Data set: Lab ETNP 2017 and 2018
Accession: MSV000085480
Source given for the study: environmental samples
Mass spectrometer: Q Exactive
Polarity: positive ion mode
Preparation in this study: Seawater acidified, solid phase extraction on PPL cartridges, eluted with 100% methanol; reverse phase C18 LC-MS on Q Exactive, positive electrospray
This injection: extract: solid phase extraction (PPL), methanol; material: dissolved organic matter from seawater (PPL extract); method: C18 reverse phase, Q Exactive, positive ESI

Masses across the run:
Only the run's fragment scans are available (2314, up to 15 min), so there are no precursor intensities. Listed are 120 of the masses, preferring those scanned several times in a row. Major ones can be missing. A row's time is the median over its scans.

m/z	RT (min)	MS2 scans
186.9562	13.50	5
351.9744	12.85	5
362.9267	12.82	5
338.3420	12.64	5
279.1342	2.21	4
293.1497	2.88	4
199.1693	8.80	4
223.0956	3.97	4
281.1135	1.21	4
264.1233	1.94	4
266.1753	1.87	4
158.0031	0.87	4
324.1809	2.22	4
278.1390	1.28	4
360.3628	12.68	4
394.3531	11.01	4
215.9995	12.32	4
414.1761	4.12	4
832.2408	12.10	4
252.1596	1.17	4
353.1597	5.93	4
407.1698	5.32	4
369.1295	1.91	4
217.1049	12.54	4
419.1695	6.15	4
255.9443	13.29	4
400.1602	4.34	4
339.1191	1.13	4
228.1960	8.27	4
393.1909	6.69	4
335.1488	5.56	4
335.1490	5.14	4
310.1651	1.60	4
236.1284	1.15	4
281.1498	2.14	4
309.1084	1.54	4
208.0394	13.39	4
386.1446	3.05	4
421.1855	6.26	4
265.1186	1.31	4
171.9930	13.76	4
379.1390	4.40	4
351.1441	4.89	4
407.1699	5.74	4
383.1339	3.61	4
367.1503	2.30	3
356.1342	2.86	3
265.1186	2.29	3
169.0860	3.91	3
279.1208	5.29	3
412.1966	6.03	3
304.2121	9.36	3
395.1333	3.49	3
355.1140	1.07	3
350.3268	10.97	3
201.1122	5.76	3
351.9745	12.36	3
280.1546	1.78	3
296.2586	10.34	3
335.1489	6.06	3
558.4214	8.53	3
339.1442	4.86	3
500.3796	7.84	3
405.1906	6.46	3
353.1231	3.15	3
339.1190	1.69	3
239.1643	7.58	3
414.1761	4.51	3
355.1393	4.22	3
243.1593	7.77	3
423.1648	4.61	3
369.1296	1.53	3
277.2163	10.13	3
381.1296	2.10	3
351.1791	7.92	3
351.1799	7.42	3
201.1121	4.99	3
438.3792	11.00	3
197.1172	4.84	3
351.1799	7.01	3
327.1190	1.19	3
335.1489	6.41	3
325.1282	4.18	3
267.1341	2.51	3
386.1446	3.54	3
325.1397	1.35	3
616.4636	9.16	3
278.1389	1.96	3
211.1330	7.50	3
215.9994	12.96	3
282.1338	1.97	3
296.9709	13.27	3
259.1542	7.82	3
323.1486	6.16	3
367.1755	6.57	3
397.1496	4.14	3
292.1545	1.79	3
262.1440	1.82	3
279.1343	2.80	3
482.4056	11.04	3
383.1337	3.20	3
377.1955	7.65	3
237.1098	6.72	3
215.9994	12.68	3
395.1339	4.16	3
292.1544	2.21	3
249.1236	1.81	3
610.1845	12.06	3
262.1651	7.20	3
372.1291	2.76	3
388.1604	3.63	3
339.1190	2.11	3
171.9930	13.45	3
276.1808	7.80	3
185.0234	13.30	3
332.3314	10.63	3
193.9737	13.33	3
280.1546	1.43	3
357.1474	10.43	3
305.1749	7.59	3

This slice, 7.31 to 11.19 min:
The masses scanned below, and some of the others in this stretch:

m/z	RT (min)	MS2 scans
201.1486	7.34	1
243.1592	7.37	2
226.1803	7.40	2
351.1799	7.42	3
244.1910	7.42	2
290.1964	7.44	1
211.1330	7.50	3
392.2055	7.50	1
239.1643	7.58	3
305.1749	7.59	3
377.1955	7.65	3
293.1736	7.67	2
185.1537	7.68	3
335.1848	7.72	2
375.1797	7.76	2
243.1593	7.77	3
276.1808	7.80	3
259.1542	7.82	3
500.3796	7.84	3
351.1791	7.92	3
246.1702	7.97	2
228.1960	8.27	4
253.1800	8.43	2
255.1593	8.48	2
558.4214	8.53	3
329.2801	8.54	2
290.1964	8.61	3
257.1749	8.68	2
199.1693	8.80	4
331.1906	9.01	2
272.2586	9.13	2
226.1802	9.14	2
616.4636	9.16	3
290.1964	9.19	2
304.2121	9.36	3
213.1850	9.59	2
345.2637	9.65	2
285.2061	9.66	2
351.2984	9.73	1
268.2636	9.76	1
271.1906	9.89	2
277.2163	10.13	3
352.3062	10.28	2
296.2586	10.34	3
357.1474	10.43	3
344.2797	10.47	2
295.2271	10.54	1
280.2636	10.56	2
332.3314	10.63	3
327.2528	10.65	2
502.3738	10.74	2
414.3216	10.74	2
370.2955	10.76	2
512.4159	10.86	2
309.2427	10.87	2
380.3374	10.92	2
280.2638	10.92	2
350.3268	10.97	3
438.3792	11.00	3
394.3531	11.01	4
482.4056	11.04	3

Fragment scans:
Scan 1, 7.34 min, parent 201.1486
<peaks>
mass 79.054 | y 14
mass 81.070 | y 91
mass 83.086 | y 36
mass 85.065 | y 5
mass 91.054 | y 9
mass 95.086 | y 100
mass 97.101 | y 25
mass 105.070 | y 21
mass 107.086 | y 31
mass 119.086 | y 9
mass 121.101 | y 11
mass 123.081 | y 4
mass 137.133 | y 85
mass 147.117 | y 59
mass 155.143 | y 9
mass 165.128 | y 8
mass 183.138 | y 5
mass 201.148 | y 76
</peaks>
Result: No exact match. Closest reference: Brassylic acid, O=C(O)CCCCCCCCCCCC(=O)O ([M+H-H2O]+ 227.1642), shifted by -26.0157 (-C2H2). That gives C11H21O3+. The scaffold is a hypothesis.
Fragment ions: m/z 79.054 C6H7+; m/z 81.070 C6H9+; m/z 83.086 C6H11+; m/z 85.065 C5H9O+; m/z 91.054 C7H7+; m/z 95.086 C7H11+; m/z 97.101 C7H13+; m/z 105.070 C8H9+; m/z 107.086 C8H11+; m/z 119.086 C9H11+; m/z 121.101 C9H13+; m/z 137.133 C10H17+ loss of CH2O2 + H2O; m/z 147.117 C11H15+ loss of 3 H2O; m/z 155.143 C10H19O+ loss of CH2O2; m/z 165.128 C11H17O+ loss of 2 H2O; m/z 183.138 C11H19O2+ loss of H2O; m/z 201.148 precursor

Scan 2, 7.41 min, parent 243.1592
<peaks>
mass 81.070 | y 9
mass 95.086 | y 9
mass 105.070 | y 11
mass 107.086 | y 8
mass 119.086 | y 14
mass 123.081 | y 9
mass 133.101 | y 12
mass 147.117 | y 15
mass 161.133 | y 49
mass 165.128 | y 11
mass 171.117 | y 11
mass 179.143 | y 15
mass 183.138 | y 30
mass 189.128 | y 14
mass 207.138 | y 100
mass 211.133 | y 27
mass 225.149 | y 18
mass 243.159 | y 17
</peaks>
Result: C13H23O4+; most likely C13H22O4 as [M+H]+. No structure assigned. Confidence 0.90.
Fragment ions: m/z 81.070 C6H9+; m/z 95.086 C7H11+; m/z 105.070 C8H9+; m/z 107.086 C8H11+; m/z 119.086 C9H11+; m/z 123.081 C8H11O+; m/z 133.101 C10H13+; m/z 147.117 C11H15+; m/z 161.133 C12H17+; m/z 165.128 C11H17O+ loss of C2H6O3; m/z 171.117 C13H15+; m/z 179.143 C12H19O+ loss of CH2O2 + H2O; m/z 183.138 C11H19O2+ loss of C2H4O2; m/z 189.128 C13H17O+ loss of 3 H2O; m/z 207.138 C13H19O2+ loss of 2 H2O; m/z 211.133 C12H19O3+ loss of CH4O; m/z 225.149 C13H21O3+ loss of H2O; m/z 243.159 precursor

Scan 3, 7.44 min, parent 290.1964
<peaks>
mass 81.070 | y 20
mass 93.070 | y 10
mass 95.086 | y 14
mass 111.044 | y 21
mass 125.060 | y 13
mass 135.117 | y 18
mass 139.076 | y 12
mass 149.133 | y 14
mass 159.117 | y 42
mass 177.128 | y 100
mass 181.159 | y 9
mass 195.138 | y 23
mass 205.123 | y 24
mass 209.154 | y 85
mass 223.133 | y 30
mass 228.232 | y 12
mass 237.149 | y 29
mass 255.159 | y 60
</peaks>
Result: Ion formula C14H28NO5+; adduct and structure open. Confidence 1.00.
Fragment ions: m/z 81.070 C6H9+; m/z 93.070 C7H9+; m/z 95.086 C7H11+; m/z 111.044 C6H7O2+; m/z 125.060 C7H9O2+; m/z 135.117 C10H15+; m/z 139.076 C8H11O2+; m/z 149.133 C11H17+; m/z 159.117 C12H15+; m/z 177.128 C12H17O+; m/z 181.159 C12H21O+; m/z 195.138 C12H19O2+; m/z 205.123 C13H17O2+; m/z 209.154 C13H21O2+; m/z 223.133 C13H19O3+; m/z 237.149 C14H21O3+ loss of 2 H2O + NH3; m/z 255.159 C14H23O4+ loss of H2O + NH3

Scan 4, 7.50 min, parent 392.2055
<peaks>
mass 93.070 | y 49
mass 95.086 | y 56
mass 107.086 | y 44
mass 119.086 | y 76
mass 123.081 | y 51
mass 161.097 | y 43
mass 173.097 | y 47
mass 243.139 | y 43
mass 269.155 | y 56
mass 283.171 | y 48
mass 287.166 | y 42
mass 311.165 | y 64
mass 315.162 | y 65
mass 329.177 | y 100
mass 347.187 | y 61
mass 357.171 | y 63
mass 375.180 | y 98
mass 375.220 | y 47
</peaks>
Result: Best ion formula, uncertain: C21H30NO6+. This ion alone may not settle the call. Confidence 0.54.
Fragment ions: m/z 93.070 C7H9+; m/z 95.086 C7H11+; m/z 107.086 C8H11+; m/z 119.086 C9H11+; m/z 123.081 C8H11O+; m/z 161.097 C11H13O+; m/z 173.097 C12H13O+; m/z 243.139 C16H19O2+; m/z 311.165 C20H23O3+; m/z 375.180 C21H27O6+ loss of NH3

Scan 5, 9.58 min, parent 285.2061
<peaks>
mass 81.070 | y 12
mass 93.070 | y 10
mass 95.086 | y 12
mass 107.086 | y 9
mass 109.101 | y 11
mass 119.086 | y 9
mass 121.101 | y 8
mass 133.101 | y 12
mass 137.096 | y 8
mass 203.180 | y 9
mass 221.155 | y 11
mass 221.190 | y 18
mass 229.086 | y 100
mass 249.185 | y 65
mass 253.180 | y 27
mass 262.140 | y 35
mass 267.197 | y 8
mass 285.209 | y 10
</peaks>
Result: Ion formula C16H29O4+; adduct and structure open. Confidence 0.97.
Fragment ions: m/z 81.070 C6H9+; m/z 93.070 C7H9+; m/z 95.086 C7H11+; m/z 107.086 C8H11+; m/z 109.101 C8H13+; m/z 119.086 C9H11+; m/z 121.101 C9H13+; m/z 133.101 C10H13+; m/z 137.096 C9H13O+; m/z 203.180 C15H23+; m/z 221.155 C14H21O2+; m/z 221.190 C15H25O+ loss of CH2O2 + H2O; m/z 249.185 C16H25O2+ loss of 2 H2O; m/z 253.180 C15H25O3+ loss of CH4O; m/z 267.197 C16H27O3+ loss of H2O; m/z 285.209 precursor

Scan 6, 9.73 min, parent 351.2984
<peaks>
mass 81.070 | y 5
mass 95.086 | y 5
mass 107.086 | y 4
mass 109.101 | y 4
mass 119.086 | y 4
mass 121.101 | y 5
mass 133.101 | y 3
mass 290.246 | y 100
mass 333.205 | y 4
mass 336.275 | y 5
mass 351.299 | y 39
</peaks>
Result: Best ion formula, uncertain: C19H40N2NaO2+. Confidence 0.68.
Fragment ions: m/z 81.070 C6H9+; m/z 95.086 C7H11+; m/z 107.086 C8H11+; m/z 121.101 C9H13+; m/z 290.246 C17H33NNaO+ loss of C2H7NO; m/z 351.299 precursor

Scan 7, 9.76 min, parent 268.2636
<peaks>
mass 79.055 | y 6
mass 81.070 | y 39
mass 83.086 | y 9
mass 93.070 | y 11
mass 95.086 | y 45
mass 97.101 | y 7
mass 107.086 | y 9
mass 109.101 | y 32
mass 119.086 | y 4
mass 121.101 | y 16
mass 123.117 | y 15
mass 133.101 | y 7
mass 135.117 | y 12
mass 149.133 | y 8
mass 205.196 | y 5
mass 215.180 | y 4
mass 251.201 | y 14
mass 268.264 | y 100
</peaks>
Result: Best ion formula, uncertain: C17H34NO+. Confidence 0.82.
Fragment ions: m/z 79.055 C6H7+; m/z 81.070 C6H9+; m/z 83.086 C6H11+; m/z 93.070 C7H9+; m/z 95.086 C7H11+; m/z 97.101 C7H13+; m/z 107.086 C8H11+; m/z 109.101 C8H13+; m/z 119.086 C9H11+; m/z 121.101 C9H13+; m/z 123.117 C9H15+; m/z 133.101 C10H13+; m/z 135.117 C10H15+; m/z 205.196 C15H25+; m/z 268.264 precursor

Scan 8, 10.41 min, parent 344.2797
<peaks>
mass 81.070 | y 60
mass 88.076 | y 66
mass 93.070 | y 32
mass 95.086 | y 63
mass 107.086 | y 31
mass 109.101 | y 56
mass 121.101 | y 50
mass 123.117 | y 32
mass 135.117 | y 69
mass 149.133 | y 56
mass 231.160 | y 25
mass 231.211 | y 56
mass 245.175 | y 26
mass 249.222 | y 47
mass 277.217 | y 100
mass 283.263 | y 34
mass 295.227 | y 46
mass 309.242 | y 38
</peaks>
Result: Ion formula C19H38NO4+; adduct and structure open. Confidence 1.00.
Fragment ions: m/z 81.070 C6H9+; m/z 93.070 C7H9+; m/z 95.086 C7H11+; m/z 107.086 C8H11+; m/z 109.101 C8H13+; m/z 121.101 C9H13+; m/z 123.117 C9H15+; m/z 135.117 C10H15+; m/z 149.133 C11H17+; m/z 231.160 C12H23O4+; m/z 231.211 C17H27+; m/z 245.175 C13H25O4+ loss of C6H13N; m/z 249.222 C17H29O+; m/z 277.217 C18H29O2+; m/z 283.263 C18H35O2+ loss of CH3NO2; m/z 295.227 C18H31O3+; m/z 309.242 C19H33O3+ loss of H2O + NH3

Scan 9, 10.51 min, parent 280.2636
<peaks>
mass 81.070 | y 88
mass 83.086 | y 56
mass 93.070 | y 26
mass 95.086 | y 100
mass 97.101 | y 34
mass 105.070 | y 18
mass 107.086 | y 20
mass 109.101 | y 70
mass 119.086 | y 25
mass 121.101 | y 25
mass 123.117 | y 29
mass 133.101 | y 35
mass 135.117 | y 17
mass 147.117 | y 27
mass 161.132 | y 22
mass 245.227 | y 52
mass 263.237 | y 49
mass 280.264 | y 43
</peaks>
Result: Ion formula C18H34NO+; adduct and structure open. Confidence 0.99. Class: Fatty Acyls.
Fragment ions: m/z 81.070 C6H9+; m/z 83.086 C6H11+; m/z 93.070 C7H9+; m/z 95.086 C7H11+; m/z 97.101 C7H13+; m/z 105.070 C8H9+; m/z 107.086 C8H11+; m/z 109.101 C8H13+; m/z 119.086 C9H11+; m/z 121.101 C9H13+; m/z 123.117 C9H15+; m/z 133.101 C10H13+; m/z 135.117 C10H15+; m/z 147.117 C11H15+; m/z 245.227 C18H29+ loss of H2O + NH3; m/z 263.237 C18H31O+ loss of NH3; m/z 280.264 precursor

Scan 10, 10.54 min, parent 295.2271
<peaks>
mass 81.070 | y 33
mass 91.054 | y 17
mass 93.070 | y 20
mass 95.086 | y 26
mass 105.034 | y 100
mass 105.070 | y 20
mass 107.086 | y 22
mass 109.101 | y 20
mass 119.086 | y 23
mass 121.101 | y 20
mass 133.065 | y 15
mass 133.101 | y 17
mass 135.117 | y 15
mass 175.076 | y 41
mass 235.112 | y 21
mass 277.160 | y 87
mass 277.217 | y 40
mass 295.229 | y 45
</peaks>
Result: Ion formula C18H31O3+; adduct and structure open. Confidence 1.00.
Fragment ions: m/z 81.070 C6H9+; m/z 91.054 C7H7+; m/z 93.070 C7H9+; m/z 95.086 C7H11+; m/z 105.034 C7H5O+; m/z 105.070 C8H9+; m/z 107.086 C8H11+; m/z 109.101 C8H13+; m/z 119.086 C9H11+; m/z 121.101 C9H13+; m/z 133.065 C9H9O+; m/z 133.101 C10H13+; m/z 135.117 C10H15+; m/z 277.217 C18H29O2+ loss of H2O; m/z 295.229 precursor

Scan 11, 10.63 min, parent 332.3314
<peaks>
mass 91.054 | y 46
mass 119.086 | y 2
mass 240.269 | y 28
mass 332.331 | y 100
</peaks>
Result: [M]+ of C23H42N: Benzyl-dimethyl-tetradecylammonium, CCCCCCCCCCCCCC[N+](C)(C)Cc1ccccc1, or an isomer much like it. Confidence 0.99. Class: Benzene and substituted derivatives.
Fragment ions: m/z 91.054 C7H7+; m/z 119.086 C9H11+; m/z 240.269 C16H34N+ loss of C7H8; m/z 332.331 precursor

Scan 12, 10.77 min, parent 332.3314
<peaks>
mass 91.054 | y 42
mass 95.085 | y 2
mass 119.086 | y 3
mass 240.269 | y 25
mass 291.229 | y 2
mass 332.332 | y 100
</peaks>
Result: Ion formula C23H42N+; adduct and structure open. Confidence 1.00. Class: Benzene and substituted derivatives.
Fragment ions: m/z 91.054 C7H7+; m/z 95.085 C7H11+; m/z 119.086 C9H11+; m/z 240.269 C16H34N+ loss of C7H8; m/z 332.332 precursor

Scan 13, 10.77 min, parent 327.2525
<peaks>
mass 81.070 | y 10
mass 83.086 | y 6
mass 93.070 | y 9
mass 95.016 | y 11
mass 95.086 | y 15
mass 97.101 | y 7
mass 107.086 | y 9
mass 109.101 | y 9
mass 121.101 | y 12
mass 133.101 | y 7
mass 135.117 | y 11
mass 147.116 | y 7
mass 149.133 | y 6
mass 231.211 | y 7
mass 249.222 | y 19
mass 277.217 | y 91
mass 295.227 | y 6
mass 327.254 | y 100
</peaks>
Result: C19H35O4+; most likely C19H34O4 as [M+H]+. No structure assigned. Confidence 0.84.
Fragment ions: m/z 81.070 C6H9+; m/z 83.086 C6H11+; m/z 93.070 C7H9+; m/z 95.086 C7H11+; m/z 97.101 C7H13+; m/z 107.086 C8H11+; m/z 109.101 C8H13+; m/z 121.101 C9H13+; m/z 133.101 C10H13+; m/z 135.117 C10H15+; m/z 147.116 C11H15+; m/z 149.133 C11H17+; m/z 231.211 C17H27+; m/z 249.222 C17H29O+ loss of C2H6O3; m/z 277.217 C18H29O2+; m/z 295.227 C18H31O3+ loss of CH4O; m/z 327.254 precursor

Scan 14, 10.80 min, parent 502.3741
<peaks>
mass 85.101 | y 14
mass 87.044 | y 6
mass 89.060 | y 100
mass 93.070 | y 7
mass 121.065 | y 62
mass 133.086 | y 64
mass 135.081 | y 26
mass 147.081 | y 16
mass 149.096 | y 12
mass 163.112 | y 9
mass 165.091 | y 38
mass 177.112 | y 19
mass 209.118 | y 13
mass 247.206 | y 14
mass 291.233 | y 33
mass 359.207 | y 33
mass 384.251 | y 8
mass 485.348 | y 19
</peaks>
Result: Ion formula C27H52NO7+; adduct and structure open. Confidence 1.00. Class: Benzene and substituted derivatives.
Fragment ions: m/z 85.101 C6H13+; m/z 87.044 C4H7O2+; m/z 93.070 C7H9+; m/z 121.065 C8H9O+; m/z 135.081 C9H11O+; m/z 147.081 C10H11O+; m/z 149.096 C10H13O+; m/z 163.112 C11H15O+; m/z 165.091 C10H13O2+; m/z 209.118 C12H17O3+; m/z 247.206 C17H27O+; m/z 359.207 C18H31O7+; m/z 485.348 C27H49O7+ loss of NH3

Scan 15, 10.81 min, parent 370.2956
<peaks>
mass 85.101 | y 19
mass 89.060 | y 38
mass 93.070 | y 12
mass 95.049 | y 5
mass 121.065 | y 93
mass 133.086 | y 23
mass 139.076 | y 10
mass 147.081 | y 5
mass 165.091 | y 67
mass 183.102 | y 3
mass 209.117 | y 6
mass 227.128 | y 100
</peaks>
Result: C21H40NO4+; most likely C21H36O4 as [M+NH4]+. No structure assigned. Confidence 0.99. Class: Phenol ethers.
Candidates for C21H36O4 [M+NH4]+, with the chance of each: CCCCCCC(C)(C)c1ccc(OCCOCCOCCO)cc1 29%; other 71%
Fragment ions: m/z 85.101 C6H13+; m/z 93.070 C7H9+; m/z 95.049 C6H7O+; m/z 121.065 C8H9O+; m/z 139.076 C8H11O2+; m/z 147.081 C10H11O+; m/z 165.091 C10H13O2+; m/z 227.128 C12H19O4+

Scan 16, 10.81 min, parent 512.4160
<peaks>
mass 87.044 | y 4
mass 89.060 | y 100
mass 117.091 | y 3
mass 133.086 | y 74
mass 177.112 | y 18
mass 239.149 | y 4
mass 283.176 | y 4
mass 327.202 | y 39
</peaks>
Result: C26H58NO8+; most likely C26H54O8 as [M+NH4]+. No structure assigned. Confidence 0.96. Class: Organooxygen compounds.
Fragment ions: m/z 89.060 C4H9O2+; m/z 133.086 C6H13O3+; m/z 177.112 C8H17O4+; m/z 327.202 C14H31O8+

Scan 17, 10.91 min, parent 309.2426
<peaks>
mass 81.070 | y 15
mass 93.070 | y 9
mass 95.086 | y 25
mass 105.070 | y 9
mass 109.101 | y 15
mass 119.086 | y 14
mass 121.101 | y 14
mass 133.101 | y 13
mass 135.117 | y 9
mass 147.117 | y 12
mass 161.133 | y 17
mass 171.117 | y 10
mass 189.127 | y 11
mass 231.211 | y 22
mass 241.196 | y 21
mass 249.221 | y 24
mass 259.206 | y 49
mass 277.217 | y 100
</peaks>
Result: Ion formula C19H33O3+; adduct and structure open. Confidence 1.00.
Fragment ions: m/z 81.070 C6H9+; m/z 93.070 C7H9+; m/z 95.086 C7H11+; m/z 105.070 C8H9+; m/z 109.101 C8H13+; m/z 119.086 C9H11+; m/z 121.101 C9H13+; m/z 133.101 C10H13+; m/z 135.117 C10H15+; m/z 147.117 C11H15+; m/z 161.133 C12H17+; m/z 231.211 C17H27+ loss of C2H6O3; m/z 241.196 C18H25+; m/z 249.221 C17H29O+ loss of C2H4O2; m/z 259.206 C18H27O+; m/z 277.217 C18H29O2+ loss of CH4O

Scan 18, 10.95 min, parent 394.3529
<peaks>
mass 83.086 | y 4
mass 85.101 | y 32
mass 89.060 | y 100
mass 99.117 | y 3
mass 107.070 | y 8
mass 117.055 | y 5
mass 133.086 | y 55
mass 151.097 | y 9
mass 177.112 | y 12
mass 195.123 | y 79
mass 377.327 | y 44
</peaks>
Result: C21H48NO5+; most likely C21H44O5 as [M+NH4]+. No structure assigned. Confidence 0.94.
Candidates for C21H44O5 [M+NH4]+, with the chance of each: 2-[2-[2-(2-tridecoxyethoxy)ethoxy]ethoxy]ethanol, CCCCCCCCCCCCCOCCOCCOCCOCCO 13%; 2-[2-[2-(2-tridecan-7-yloxyethoxy)ethoxy]ethoxy]ethanol, CCCCCCC(CCCCCC)OCCOCCOCCOCCO 6%; CCCCCCCCCCCC(C)OCCOCCOCCOCCO (in silico) 4%; other 77%
Fragment ions: m/z 85.101 C6H13+; m/z 107.070 C4H11O3+; m/z 117.055 C5H9O3+; m/z 151.097 C6H15O4+; m/z 195.123 C8H19O5+; m/z 377.327 C21H45O5+ loss of NH3

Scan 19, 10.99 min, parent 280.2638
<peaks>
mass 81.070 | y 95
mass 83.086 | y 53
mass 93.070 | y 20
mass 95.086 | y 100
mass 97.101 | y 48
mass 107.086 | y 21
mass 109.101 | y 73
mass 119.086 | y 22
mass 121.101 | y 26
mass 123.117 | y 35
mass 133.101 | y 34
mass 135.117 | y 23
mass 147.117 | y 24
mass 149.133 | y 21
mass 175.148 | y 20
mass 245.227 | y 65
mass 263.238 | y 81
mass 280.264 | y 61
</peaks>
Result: Ion formula C18H34NO+; adduct and structure open. Confidence 0.99. Class: Fatty Acyls.
Fragment ions: m/z 81.070 C6H9+; m/z 83.086 C6H11+; m/z 93.070 C7H9+; m/z 95.086 C7H11+; m/z 97.101 C7H13+; m/z 107.086 C8H11+; m/z 109.101 C8H13+; m/z 119.086 C9H11+; m/z 121.101 C9H13+; m/z 123.117 C9H15+; m/z 133.101 C10H13+; m/z 135.117 C10H15+; m/z 147.117 C11H15+; m/z 149.133 C11H17+; m/z 245.227 C18H29+ loss of H2O + NH3; m/z 263.238 C18H31O+ loss of NH3; m/z 280.264 precursor

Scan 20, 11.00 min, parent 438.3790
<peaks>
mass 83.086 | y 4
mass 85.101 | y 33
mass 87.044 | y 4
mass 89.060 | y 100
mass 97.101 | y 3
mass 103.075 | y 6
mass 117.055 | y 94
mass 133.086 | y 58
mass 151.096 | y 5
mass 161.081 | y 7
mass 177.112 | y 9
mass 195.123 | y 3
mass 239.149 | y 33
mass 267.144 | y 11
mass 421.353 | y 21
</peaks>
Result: C23H52NO6+; most likely C23H48O6 as [M+NH4]+. No structure assigned. Confidence 0.98. Class: Organooxygen compounds.
Fragment ions: m/z 85.101 C6H13+; m/z 87.044 C4H7O2+; m/z 103.075 C5H11O2+; m/z 117.055 C5H9O3+; m/z 151.096 C6H15O4+; m/z 161.081 C7H13O4+; m/z 239.149 C10H23O6+; m/z 421.353 C23H49O6+ loss of NH3

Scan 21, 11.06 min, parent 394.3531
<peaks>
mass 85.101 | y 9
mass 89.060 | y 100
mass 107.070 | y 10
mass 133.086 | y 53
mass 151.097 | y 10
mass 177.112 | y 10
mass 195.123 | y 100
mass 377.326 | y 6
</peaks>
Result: C21H48NO5+; most likely C21H44O5 as [M+NH4]+. No structure assigned. Confidence 0.98. Class: Organooxygen compounds.
Candidates for C21H44O5 [M+NH4]+, with the chance of each: 2-[2-[2-(2-tridecoxyethoxy)ethoxy]ethoxy]ethanol, CCCCCCCCCCCCCOCCOCCOCCOCCO 13%; 2-[2-[2-(2-tridecan-7-yloxyethoxy)ethoxy]ethoxy]ethanol, CCCCCCC(CCCCCC)OCCOCCOCCOCCO 6%; CCCCCCCCCCCC(C)OCCOCCOCCOCCO (in silico) 4%; other 77%
Fragment ions: m/z 85.101 C6H13+; m/z 107.070 C4H11O3+; m/z 151.097 C6H15O4+; m/z 195.123 C8H19O5+; m/z 377.326 C21H45O5+ loss of NH3

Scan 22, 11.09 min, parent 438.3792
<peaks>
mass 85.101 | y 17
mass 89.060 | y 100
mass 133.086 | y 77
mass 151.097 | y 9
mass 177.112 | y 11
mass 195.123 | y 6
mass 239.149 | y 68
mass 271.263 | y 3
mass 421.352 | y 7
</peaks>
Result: C23H52NO6+; most likely C23H48O6 as [M+NH4]+. No structure assigned. Confidence 0.98. Class: Organooxygen compounds.
Fragment ions: m/z 85.101 C6H13+; m/z 151.097 C6H15O4+; m/z 195.123 C8H19O5+; m/z 239.149 C10H23O6+; m/z 421.352 C23H49O6+ loss of NH3

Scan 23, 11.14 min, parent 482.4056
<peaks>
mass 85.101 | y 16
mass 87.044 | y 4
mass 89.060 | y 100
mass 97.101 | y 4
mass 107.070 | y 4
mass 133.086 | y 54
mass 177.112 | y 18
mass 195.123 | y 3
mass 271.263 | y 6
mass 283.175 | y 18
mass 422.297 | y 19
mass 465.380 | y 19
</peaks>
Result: C25H56NO7+; most likely C25H52O7 as [M+NH4]+. No structure assigned. Confidence 0.97. Class: Organooxygen compounds.
Fragment ions: m/z 85.101 C6H13+; m/z 97.101 C7H13+; m/z 107.070 C4H11O3+; m/z 283.175 C12H27O7+; m/z 465.380 C25H53O7+ loss of NH3

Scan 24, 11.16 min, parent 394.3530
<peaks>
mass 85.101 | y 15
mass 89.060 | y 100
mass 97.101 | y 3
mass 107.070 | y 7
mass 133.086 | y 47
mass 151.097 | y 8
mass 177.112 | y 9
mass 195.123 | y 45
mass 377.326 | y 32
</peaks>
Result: C21H48NO5+; most likely C21H44O5 as [M+NH4]+. No structure assigned. Confidence 0.95. Class: Organooxygen compounds.
Candidates for C21H44O5 [M+NH4]+, with the chance of each: 2-[2-[2-(2-tridecoxyethoxy)ethoxy]ethoxy]ethanol, CCCCCCCCCCCCCOCCOCCOCCOCCO 13%; 2-[2-[2-(2-tridecan-7-yloxyethoxy)ethoxy]ethoxy]ethanol, CCCCCCC(CCCCCC)OCCOCCOCCOCCO 6%; CCCCCCCCCCCC(C)OCCOCCOCCOCCO (in silico) 4%; other 77%
Fragment ions: m/z 85.101 C6H13+; m/z 107.070 C4H11O3+; m/z 151.097 C6H15O4+; m/z 195.123 C8H19O5+; m/z 377.326 C21H45O5+ loss of NH3

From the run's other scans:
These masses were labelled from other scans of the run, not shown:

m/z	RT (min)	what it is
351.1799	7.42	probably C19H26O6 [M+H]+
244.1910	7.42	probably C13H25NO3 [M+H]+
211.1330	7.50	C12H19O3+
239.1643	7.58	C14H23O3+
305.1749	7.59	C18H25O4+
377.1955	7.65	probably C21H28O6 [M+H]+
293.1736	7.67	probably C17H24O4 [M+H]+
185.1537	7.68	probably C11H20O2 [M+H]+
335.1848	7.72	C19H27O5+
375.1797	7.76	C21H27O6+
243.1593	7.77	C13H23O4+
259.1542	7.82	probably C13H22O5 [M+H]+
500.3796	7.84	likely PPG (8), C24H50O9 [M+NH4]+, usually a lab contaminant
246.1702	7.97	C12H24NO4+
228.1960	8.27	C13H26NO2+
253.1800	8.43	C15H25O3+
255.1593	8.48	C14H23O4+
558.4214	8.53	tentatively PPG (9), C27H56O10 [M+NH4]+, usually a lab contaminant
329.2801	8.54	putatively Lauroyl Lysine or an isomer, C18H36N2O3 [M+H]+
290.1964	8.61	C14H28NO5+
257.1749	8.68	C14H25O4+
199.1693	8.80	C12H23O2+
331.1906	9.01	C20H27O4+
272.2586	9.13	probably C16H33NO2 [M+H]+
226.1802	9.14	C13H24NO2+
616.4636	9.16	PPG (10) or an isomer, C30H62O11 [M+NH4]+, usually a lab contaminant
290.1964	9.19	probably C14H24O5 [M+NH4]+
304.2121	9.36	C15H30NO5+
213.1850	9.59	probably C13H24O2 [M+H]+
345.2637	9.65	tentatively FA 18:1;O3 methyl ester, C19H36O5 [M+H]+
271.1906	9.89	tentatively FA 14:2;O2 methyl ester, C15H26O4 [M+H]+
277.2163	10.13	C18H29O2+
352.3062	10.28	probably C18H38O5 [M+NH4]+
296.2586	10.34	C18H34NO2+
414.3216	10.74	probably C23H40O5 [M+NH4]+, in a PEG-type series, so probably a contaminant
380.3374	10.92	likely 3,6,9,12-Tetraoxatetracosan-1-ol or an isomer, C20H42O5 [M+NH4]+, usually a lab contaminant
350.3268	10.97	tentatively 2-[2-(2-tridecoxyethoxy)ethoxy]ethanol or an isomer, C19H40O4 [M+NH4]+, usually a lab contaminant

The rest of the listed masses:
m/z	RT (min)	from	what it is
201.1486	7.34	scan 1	C11H21O3+
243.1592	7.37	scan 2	probably C13H22O4 [M+H]+
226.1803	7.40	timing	probably [M+H-H2O]+ of the molecule that gives 244.1910 (C13H25NO3)
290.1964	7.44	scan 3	C14H28NO5+
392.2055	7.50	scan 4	tentatively C21H30NO6+
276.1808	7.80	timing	probably [M+NH4]+ of the molecule that gives 259.1542 (C13H22O5)
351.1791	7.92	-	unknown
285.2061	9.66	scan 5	C16H29O4+
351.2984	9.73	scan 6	tentatively C19H40N2NaO2+
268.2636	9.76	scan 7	tentatively C17H34NO+
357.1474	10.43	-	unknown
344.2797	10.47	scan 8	C19H38NO4+
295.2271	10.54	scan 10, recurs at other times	C18H31O3+ (perhaps background, or a peak's tail)
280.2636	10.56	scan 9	C18H34NO+
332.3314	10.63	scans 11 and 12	Benzyl-dimethyl-tetradecylammonium or an isomer, C23H42N [M]+, usually a lab contaminant
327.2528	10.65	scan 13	probably C19H34O4 [M+H]+
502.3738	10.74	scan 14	C27H52NO7+, in a PEG-type series, so probably a contaminant
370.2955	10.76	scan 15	probably C21H36O4 [M+NH4]+, in a PEG-type series, so probably a contaminant
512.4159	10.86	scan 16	probably C26H54O8 [M+NH4]+, in a PEG-type series, so probably a contaminant
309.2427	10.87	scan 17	C19H33O3+
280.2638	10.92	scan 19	C18H34NO+
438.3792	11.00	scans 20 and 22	probably C23H48O6 [M+NH4]+, in a PEG-type series, so probably a contaminant
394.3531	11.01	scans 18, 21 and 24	probably C21H44O5 [M+NH4]+, in a PEG-type series, so probably a contaminant
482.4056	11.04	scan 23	probably C25H52O7 [M+NH4]+, in a PEG-type series, so probably a contaminant

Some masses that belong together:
- At 7.42 min, 2 masses probably come from one molecule, C13H25NO3: 244.1910 [M+H]+ and 226.1803 [M+H-H2O]+.
- At 7.82 min, 2 masses probably come from one molecule, C13H22O5: 259.1542 [M+H]+ and 276.1808 [M+NH4]+.